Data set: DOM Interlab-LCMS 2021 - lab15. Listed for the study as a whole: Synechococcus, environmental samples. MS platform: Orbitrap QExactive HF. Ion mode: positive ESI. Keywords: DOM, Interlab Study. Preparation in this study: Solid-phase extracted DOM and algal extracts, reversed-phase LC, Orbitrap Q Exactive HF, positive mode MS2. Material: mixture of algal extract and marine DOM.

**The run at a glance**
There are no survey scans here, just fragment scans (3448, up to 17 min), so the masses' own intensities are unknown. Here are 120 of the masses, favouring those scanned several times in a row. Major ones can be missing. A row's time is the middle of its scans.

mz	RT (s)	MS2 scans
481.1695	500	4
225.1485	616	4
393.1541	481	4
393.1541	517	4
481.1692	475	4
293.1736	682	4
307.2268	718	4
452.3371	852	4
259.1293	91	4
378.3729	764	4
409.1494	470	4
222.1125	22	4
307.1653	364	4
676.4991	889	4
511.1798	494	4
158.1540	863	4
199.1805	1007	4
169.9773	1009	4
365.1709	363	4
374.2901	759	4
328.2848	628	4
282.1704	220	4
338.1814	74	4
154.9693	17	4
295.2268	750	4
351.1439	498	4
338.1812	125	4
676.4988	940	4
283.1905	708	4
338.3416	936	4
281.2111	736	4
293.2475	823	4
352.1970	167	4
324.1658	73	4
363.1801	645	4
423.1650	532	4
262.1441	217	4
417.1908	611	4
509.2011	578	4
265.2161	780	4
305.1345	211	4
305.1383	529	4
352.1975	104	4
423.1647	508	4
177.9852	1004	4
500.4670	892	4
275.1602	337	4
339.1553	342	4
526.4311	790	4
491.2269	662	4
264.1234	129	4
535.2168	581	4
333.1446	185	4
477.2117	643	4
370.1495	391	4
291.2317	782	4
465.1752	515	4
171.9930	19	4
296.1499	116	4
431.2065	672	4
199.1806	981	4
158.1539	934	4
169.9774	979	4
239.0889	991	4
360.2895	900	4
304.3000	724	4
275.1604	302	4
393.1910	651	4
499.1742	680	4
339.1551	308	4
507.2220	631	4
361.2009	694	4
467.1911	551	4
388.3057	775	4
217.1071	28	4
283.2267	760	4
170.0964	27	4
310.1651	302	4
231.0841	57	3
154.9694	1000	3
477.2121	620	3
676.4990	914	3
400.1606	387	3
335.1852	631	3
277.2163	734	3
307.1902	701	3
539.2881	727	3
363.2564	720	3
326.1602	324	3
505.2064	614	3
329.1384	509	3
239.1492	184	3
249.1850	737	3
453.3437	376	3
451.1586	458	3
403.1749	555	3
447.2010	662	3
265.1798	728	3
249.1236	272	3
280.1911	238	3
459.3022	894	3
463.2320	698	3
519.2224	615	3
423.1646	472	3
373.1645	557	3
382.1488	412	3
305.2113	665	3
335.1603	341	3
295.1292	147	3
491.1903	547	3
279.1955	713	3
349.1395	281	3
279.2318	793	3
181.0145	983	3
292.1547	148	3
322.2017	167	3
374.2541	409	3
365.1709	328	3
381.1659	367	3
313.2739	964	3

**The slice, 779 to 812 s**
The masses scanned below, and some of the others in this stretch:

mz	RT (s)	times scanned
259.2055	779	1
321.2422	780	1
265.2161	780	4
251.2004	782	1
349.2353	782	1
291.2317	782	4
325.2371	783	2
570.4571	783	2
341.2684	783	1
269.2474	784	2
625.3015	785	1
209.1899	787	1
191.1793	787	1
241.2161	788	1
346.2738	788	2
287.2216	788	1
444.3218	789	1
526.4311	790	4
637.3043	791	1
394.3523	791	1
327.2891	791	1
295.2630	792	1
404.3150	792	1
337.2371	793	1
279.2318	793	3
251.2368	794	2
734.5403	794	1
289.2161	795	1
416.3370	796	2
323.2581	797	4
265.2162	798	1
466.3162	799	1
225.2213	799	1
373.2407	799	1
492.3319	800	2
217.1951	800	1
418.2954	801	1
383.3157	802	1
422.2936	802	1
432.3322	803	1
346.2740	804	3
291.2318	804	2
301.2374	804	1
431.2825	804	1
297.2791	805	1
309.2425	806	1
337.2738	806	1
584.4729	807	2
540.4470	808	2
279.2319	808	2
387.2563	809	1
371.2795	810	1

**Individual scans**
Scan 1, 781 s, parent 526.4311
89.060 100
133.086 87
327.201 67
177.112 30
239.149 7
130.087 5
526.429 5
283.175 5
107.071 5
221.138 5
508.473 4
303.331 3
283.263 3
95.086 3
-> Likely formula C27H56O8 ([M+NH4]+, ion C27H60NO8+). (p = 0.98).
Annotated peaks:
526.429 = C27H60NO8+ (precursor)
327.201 = C14H31O8+
283.175 = C12H27O7+
239.149 = C10H23O6+
107.071 = C4H11O3+
Possible structures for C27H56O8 [M+NH4]+ (probability):
CCCCCCCCCCCCCOCCOCCOCCOCCOCCOCCOCCO 19%
CCCCCCCCCCCC(C)OCCOCCOCCOCCOCCOCCOCCO (in silico) 10%
something else 71%

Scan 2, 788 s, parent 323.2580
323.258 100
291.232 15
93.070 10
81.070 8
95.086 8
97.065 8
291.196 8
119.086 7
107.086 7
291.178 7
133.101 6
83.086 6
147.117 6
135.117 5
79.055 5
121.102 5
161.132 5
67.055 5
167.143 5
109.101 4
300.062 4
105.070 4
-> The ion is C20H35O3+. (p = 0.99).
Annotated peaks:
323.258 = C20H35O3+ (precursor)
291.232 = C19H31O2+
167.143 = C11H19O+
161.132 = C12H17+
147.117 = C11H15+
135.117 = C10H15+
133.101 = C10H13+
121.102 = C9H13+
119.086 = C9H11+
109.101 = C8H13+
107.086 = C8H11+
105.070 = C8H9+
97.065 = C6H9O+
95.086 = C7H11+
93.070 = C7H9+
83.086 = C6H11+
81.070 = C6H9+
79.055 = C6H7+
67.055 = C5H7+

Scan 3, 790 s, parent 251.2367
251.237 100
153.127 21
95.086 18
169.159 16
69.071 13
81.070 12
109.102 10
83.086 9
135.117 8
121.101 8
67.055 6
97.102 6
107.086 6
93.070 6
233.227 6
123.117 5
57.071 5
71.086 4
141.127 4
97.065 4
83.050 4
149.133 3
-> Likely formula C17H30O ([M+H]+, ion C17H31O+). (p = 0.83).
Annotated peaks:
251.237 = C17H31O+ (precursor)
233.227 = C17H29+
169.159 = C11H21O+
153.127 = C10H17O+
149.133 = C11H17+
141.127 = C9H17O+
135.117 = C10H15+
123.117 = C9H15+
121.101 = C9H13+
109.102 = C8H13+
107.086 = C8H11+
97.102 = C7H13+
97.065 = C6H9O+
95.086 = C7H11+
93.070 = C7H9+
83.086 = C6H11+
83.050 = C5H7O+
81.070 = C6H9+
71.086 = C5H11+
69.071 = C5H9+
67.055 = C5H7+
57.071 = C4H9+
Possible structures for C17H30O [M+H]+ (probability):
CCCCCCCCC(=O)C=CC1CCCCC1 (in silico) 11%
something else 89%

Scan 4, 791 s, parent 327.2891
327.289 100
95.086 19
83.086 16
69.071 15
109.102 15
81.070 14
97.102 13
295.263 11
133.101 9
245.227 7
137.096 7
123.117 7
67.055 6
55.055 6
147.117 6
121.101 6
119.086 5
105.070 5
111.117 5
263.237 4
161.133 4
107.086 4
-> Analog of FA 18:2 ethyl ester; mass difference +18.0106, +H2O. That gives C20H39O3+. Likely change: water added: a hydrated form, or a less dehydrated ion of the same compound. Treat the relationship as a lead only.
Annotated peaks:
327.289 = C20H39O3+ (precursor)
263.237 = C18H31O+
245.227 = C18H29+
161.133 = C12H17+
147.117 = C11H15+
137.096 = C9H13O+
133.101 = C10H13+
123.117 = C9H15+
121.101 = C9H13+
119.086 = C9H11+
111.117 = C8H15+
109.102 = C8H13+
107.086 = C8H11+
105.070 = C8H9+
97.102 = C7H13+
95.086 = C7H11+
83.086 = C6H11+
81.070 = C6H9+

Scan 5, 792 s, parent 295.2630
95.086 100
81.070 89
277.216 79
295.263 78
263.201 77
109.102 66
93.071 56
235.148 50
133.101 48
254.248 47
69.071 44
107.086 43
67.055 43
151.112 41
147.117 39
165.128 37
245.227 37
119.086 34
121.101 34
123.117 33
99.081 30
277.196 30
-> The ion is C19H35O2+. (p = 1.00).
Annotated peaks:
295.263 = C19H35O2+ (precursor)
245.227 = C18H29+
165.128 = C11H17O+
151.112 = C10H15O+
147.117 = C11H15+
133.101 = C10H13+
123.117 = C9H15+
121.101 = C9H13+
119.086 = C9H11+
109.102 = C8H13+
107.086 = C8H11+
99.081 = C6H11O+
95.086 = C7H11+
93.071 = C7H9+
81.070 = C6H9+
69.071 = C5H9+
67.055 = C5H7+

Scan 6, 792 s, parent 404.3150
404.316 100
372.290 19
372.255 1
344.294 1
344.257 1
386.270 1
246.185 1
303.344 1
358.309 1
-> Losses from the precursor: CH4O to 372.290. Candidate ion formulas, none certain: C25H42NO3+, score 0.86. If right, neutral C25H41NO3, [M+H]+. Assuming C25H42NO3+: assigned product ions: 372.290 C24H38NO2+, 344.294 C23H38NO+.

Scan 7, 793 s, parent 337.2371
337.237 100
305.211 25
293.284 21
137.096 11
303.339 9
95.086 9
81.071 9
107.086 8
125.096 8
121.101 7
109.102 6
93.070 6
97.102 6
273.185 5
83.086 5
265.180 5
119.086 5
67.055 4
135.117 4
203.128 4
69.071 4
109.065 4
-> Likely formula C20H32O4 ([M+H]+, ion C20H33O4+). (p = 0.71).
Annotated peaks:
337.237 = C20H33O4+ (precursor)
305.211 = C19H29O3+
273.185 = C18H25O2+
265.180 = C16H25O3+
203.128 = C10H19O4+
137.096 = C9H13O+
135.117 = C10H15+
125.096 = C8H13O+
121.101 = C9H13+
119.086 = C9H11+
109.102 = C8H13+
109.065 = C7H9O+
107.086 = C8H11+
97.102 = C7H13+
95.086 = C7H11+
93.070 = C7H9+
83.086 = C6H11+
81.071 = C6H9+
69.071 = C5H9+
67.055 = C5H7+
Possible structures for C20H32O4 [M+H]+ (probability):
methyl 16-methoxy-9-oxooctadeca-10,12,14-trienoate, CCC(C=CC=CC=CC(=O)CCCCCCCC(=O)OC)OC 15%
something else 85%

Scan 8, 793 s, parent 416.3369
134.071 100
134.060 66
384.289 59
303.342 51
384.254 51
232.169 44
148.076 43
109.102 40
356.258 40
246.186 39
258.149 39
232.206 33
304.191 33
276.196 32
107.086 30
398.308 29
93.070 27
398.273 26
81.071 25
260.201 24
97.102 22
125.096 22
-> Low-mass fragments fit 134.071 C7H8N3+, 125.096 C8H13O+, 109.102 C8H13+, 107.086 C8H11+, 97.102 C7H13+, 93.070 C7H9+, 81.071 C6H9+.

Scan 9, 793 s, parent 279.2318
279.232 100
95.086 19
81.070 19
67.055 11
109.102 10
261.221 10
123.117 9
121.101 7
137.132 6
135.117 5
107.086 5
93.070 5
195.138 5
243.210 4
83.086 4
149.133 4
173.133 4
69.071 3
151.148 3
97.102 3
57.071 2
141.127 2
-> The ion is C18H31O2+. (p = 1.00).
Annotated peaks:
279.232 = C18H31O2+ (precursor)
261.221 = C18H29O+
243.210 = C18H27+
195.138 = C12H19O2+
151.148 = C11H19+
149.133 = C11H17+
141.127 = C9H17O+
137.132 = C10H17+
135.117 = C10H15+
123.117 = C9H15+
121.101 = C9H13+
109.102 = C8H13+
107.086 = C8H11+
97.102 = C7H13+
95.086 = C7H11+
93.070 = C7H9+
83.086 = C6H11+
81.070 = C6H9+
69.071 = C5H9+
67.055 = C5H7+
57.071 = C4H9+

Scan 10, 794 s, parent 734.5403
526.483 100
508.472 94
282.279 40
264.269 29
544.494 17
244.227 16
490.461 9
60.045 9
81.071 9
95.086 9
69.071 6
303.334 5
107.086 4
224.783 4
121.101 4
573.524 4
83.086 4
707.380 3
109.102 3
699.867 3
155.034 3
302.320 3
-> Candidate ion formulas, none certain: C39H76NO11+, score 0.64. Assuming C39H76NO11+: fragment formulas: 544.494 C32H66NO5+, 526.483 C32H64NO4+, 508.472 C32H62NO3+, 490.461 C32H60NO2+, 282.279 C18H36NO+, 264.269 C18H34N+, 244.227 C14H30NO2+, 121.101 C9H13+, 107.086 C8H11+, 95.086 C7H11+, 81.071 C6H9+, 69.071 C5H9+, 60.045 C2H6NO+.

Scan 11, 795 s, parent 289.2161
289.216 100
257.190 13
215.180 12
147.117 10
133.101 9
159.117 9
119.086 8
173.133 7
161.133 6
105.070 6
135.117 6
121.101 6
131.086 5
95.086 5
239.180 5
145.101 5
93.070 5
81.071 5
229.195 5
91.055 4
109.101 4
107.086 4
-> The ion is C19H29O2+. (p = 1.00).
Annotated peaks:
289.216 = C19H29O2+ (precursor)
257.190 = C18H25O+
239.180 = C18H23+
229.195 = C17H25+
215.180 = C16H23+
173.133 = C13H17+
161.133 = C12H17+
159.117 = C12H15+
147.117 = C11H15+
145.101 = C11H13+
135.117 = C10H15+
133.101 = C10H13+
131.086 = C10H11+
121.101 = C9H13+
119.086 = C9H11+
109.101 = C8H13+
107.086 = C8H11+
105.070 = C8H9+
95.086 = C7H11+
93.070 = C7H9+
91.055 = C7H7+
81.071 = C6H9+

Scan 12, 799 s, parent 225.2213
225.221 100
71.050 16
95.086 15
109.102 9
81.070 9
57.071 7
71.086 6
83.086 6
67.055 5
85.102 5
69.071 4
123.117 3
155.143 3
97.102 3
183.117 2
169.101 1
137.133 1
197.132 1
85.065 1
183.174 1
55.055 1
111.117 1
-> The ion is C15H29O+. (p = 1.00).
Annotated peaks:
225.221 = C15H29O+ (precursor)
183.174 = C12H23O+
155.143 = C10H19O+
137.133 = C10H17+
123.117 = C9H15+
111.117 = C8H15+
109.102 = C8H13+
97.102 = C7H13+
95.086 = C7H11+
85.102 = C6H13+
85.065 = C5H9O+
83.086 = C6H11+
81.070 = C6H9+
71.086 = C5H11+
71.050 = C4H7O+
69.071 = C5H9+
67.055 = C5H7+
57.071 = C4H9+
55.055 = C4H7+

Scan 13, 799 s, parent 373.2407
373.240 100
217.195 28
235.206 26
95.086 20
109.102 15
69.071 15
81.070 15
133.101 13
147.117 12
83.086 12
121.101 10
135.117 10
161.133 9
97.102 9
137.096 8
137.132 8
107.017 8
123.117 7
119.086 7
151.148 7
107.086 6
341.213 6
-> Candidate ion formulas, none certain: C20H37O4S+, score 0.56. If right, neutral C20H36O4S, [M+H]+. Assuming C20H37O4S+: fragment formulas: 235.206 C16H27O+, 217.195 C16H25+, 161.133 C12H17+, 151.148 C11H19+, 147.117 C11H15+, 137.132 C10H17+, 137.096 C9H13O+, 135.117 C10H15+, 133.101 C10H13+, 123.117 C9H15+, 121.101 C9H13+, 119.086 C9H11+, 109.102 C8H13+, 107.086 C8H11+, 107.017 C3H7O2S+, 97.102 C7H13+, 95.086 C7H11+, 83.086 C6H11+, 81.070 C6H9+, 69.071 C5H9+.

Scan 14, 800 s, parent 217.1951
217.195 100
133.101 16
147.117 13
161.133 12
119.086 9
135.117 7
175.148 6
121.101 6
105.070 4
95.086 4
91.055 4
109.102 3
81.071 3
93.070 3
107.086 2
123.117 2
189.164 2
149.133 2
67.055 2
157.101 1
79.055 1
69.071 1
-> The ion is C16H25+. (p = 1.00).
Annotated peaks:
217.195 = C16H25+ (precursor)
189.164 = C14H21+
175.148 = C13H19+
161.133 = C12H17+
149.133 = C11H17+
147.117 = C11H15+
135.117 = C10H15+
133.101 = C10H13+
123.117 = C9H15+
121.101 = C9H13+
119.086 = C9H11+
109.102 = C8H13+
107.086 = C8H11+
105.070 = C8H9+
95.086 = C7H11+
93.070 = C7H9+
91.055 = C7H7+
81.071 = C6H9+
79.055 = C6H7+
69.071 = C5H9+
67.055 = C5H7+

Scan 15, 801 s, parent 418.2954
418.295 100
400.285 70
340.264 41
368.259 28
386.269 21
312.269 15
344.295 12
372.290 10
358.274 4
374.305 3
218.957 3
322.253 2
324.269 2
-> The ion is C25H40NO4+. (p = 1.00).
Annotated peaks:
418.295 = C25H40NO4+ (precursor)
400.285 = C25H38NO3+
386.269 = C24H36NO3+
374.305 = C24H40NO2+
372.290 = C24H38NO2+
368.259 = C24H34NO2+
358.274 = C23H36NO2+
344.295 = C23H38NO+
340.264 = C23H34NO+
312.269 = C22H34N+

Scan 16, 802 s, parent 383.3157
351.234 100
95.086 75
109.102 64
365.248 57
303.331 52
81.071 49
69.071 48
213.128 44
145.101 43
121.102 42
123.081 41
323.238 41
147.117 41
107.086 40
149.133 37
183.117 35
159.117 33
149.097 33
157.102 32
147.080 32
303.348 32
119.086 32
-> Low-mass fragments fit 159.117 C12H15+, 157.102 C12H13+, 149.133 C11H17+, 149.097 C10H13O+, 147.117 C11H15+, 145.101 C11H13+, 123.081 C8H11O+, 121.102 C9H13+, 119.086 C9H11+, 109.102 C8H13+, 107.086 C8H11+, 95.086 C7H11+, 81.071 C6H9+, 69.071 C5H9+.

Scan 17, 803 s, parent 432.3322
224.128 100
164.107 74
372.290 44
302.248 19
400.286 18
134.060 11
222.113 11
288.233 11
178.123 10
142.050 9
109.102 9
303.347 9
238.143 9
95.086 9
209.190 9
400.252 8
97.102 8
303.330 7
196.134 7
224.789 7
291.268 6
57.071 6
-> Low-mass fragments fit 164.107 C10H14NO+, 142.050 C6H8NO3+, 109.102 C8H13+, 97.102 C7H13+, 95.086 C7H11+, 57.071 C4H9+.

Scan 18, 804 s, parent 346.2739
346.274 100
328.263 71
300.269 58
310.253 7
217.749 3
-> The ion is C22H36NO2+. (p = 1.00).
Annotated peaks:
346.274 = C22H36NO2+ (precursor)
328.263 = C22H34NO+
310.253 = C22H32N+
300.269 = C21H34N+

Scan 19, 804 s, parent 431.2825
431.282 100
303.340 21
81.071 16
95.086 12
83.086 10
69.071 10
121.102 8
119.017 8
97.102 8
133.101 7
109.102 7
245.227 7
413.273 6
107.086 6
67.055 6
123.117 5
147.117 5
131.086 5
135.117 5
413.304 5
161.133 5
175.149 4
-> Losses from the precursor: H2O to 413.273. Low-mass fragments fit 161.133 C12H17+, 147.117 C11H15+, 135.117 C10H15+, 133.101 C10H13+, 131.086 C10H11+, 123.117 C9H15+, 121.102 C9H13+, 109.102 C8H13+, 107.086 C8H11+, 97.102 C7H13+, 95.086 C7H11+, 83.086 C6H11+, 81.071 C6H9+, 69.071 C5H9+, 67.055 C5H7+.

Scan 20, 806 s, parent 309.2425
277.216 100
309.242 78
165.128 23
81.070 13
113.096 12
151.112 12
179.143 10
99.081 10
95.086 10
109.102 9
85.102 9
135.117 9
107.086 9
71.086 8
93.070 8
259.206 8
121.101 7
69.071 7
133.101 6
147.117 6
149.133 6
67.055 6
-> The ion is C19H33O3+. (p = 1.00).
Annotated peaks:
309.242 = C19H33O3+ (precursor)
277.216 = C18H29O2+
259.206 = C18H27O+
179.143 = C12H19O+
165.128 = C11H17O+
151.112 = C10H15O+
149.133 = C11H17+
147.117 = C11H15+
135.117 = C10H15+
133.101 = C10H13+
121.101 = C9H13+
113.096 = C7H13O+
109.102 = C8H13+
107.086 = C8H11+
99.081 = C6H11O+
95.086 = C7H11+
93.070 = C7H9+
85.102 = C6H13+
81.070 = C6H9+
71.086 = C5H11+
69.071 = C5H9+
67.055 = C5H7+

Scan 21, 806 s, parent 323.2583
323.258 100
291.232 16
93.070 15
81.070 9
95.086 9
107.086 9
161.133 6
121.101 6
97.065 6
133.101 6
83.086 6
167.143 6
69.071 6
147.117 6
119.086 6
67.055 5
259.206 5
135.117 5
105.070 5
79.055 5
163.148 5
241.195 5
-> Level 3: related to FA 18:4 ethyl ester, with +H2O (+18.0106 Da). Ion formula C20H35O3+. The link is tentative.
Annotated peaks:
323.258 = C20H35O3+ (precursor)
259.206 = C18H27O+
241.195 = C18H25+
167.143 = C11H19O+
163.148 = C12H19+
161.133 = C12H17+
147.117 = C11H15+
135.117 = C10H15+
133.101 = C10H13+
121.101 = C9H13+
119.086 = C9H11+
107.086 = C8H11+
105.070 = C8H9+
97.065 = C6H9O+
95.086 = C7H11+
93.070 = C7H9+
83.086 = C6H11+
81.070 = C6H9+
79.055 = C6H7+
69.071 = C5H9+
67.055 = C5H7+

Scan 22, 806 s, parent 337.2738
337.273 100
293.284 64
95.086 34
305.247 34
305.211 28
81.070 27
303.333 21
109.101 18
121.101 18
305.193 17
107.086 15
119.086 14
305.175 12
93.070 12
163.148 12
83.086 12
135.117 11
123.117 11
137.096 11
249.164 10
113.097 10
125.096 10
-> The ion is C21H37O3+. (p = 1.00).
Annotated peaks:
337.273 = C21H37O3+ (precursor)
305.247 = C20H33O2+
293.284 = C20H37O+
163.148 = C12H19+
137.096 = C9H13O+
135.117 = C10H15+
125.096 = C8H13O+
123.117 = C9H15+
121.101 = C9H13+
119.086 = C9H11+
113.097 = C7H13O+
109.101 = C8H13+
107.086 = C8H11+
95.086 = C7H11+
93.070 = C7H9+
83.086 = C6H11+
81.070 = C6H9+
Possible structures for C21H36O3 [M+H]+ (probability):
Pregnanetriol, CC(O)C1(O)CCC2C3CCC4CC(O)CCC4(C)C3CCC21C 45%
C=C1CCC2C(C)(C(=O)OC)CCCC2(C)C1CCC(C)CCO 9%
methyl 11-methoxynonadeca-12,14,17-trienoate, CC=CCC=CC=CC(CCCCCCCCCC(=O)OC)OC 5%
something else 41%

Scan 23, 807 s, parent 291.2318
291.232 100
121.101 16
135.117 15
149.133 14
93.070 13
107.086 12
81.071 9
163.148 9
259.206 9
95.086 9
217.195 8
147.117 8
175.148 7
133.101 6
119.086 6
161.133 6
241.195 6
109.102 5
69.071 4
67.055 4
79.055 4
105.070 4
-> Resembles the [M+H-H2O]+ spectrum of FA 18:3;O (m/z 277.2162); the precursor differs by +CH2. That gives C19H31O2+. Most simply one more CH2 (methylated form or homolog), position undetermined. The link is tentative.
Annotated peaks:
291.232 = C19H31O2+ (precursor)
259.206 = C18H27O+
241.195 = C18H25+
217.195 = C16H25+
175.148 = C13H19+
163.148 = C12H19+
161.133 = C12H17+
149.133 = C11H17+
147.117 = C11H15+
135.117 = C10H15+
133.101 = C10H13+
121.101 = C9H13+
119.086 = C9H11+
109.102 = C8H13+
107.086 = C8H11+
105.070 = C8H9+
95.086 = C7H11+
93.070 = C7H9+
81.071 = C6H9+
79.055 = C6H7+

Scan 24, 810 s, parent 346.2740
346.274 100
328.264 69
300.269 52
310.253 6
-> The ion is C22H36NO2+. (p = 1.00).
Annotated peaks:
346.274 = C22H36NO2+ (precursor)
328.264 = C22H34NO+
310.253 = C22H32N+
300.269 = C21H34N+

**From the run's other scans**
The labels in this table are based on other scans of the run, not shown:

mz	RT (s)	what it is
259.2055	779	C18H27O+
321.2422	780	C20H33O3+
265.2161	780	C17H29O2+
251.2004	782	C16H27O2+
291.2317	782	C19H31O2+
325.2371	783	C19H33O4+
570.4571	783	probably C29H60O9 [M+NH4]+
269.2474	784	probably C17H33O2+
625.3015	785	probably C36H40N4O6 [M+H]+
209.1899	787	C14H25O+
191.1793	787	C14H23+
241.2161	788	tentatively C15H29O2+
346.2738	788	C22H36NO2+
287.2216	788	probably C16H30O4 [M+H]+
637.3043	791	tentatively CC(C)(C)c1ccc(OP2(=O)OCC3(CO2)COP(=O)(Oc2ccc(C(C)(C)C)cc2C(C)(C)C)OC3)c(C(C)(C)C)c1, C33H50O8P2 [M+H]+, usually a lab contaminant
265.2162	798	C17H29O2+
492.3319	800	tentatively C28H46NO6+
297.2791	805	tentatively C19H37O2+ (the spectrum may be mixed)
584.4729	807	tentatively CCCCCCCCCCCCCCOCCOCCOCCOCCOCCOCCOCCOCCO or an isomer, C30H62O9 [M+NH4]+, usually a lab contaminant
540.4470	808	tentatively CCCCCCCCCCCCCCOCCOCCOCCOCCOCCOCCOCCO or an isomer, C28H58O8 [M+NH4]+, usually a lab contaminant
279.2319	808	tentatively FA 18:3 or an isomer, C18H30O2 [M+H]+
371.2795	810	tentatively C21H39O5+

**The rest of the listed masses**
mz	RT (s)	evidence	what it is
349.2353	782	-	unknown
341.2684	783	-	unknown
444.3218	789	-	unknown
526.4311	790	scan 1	probably C27H56O8 [M+NH4]+
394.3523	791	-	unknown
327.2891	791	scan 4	C20H39O3+
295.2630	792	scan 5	C19H35O2+
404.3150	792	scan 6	unknown
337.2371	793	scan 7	probably C20H32O4 [M+H]+
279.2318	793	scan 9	C18H31O2+
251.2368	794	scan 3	probably C17H30O [M+H]+
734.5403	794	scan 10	unknown
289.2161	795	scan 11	C19H29O2+
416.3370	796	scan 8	unknown
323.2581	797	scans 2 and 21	C20H35O3+
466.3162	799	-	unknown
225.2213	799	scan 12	C15H29O+
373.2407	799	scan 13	unknown
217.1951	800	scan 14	C16H25+
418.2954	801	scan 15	C25H40NO4+
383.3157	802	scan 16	unknown
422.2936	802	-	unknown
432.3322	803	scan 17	unknown
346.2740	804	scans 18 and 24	C22H36NO2+
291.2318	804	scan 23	C19H31O2+
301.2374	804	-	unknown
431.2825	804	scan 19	unknown
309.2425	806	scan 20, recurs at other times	C19H33O3+ (perhaps background, or a peak's tail)
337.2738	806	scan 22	C21H37O3+
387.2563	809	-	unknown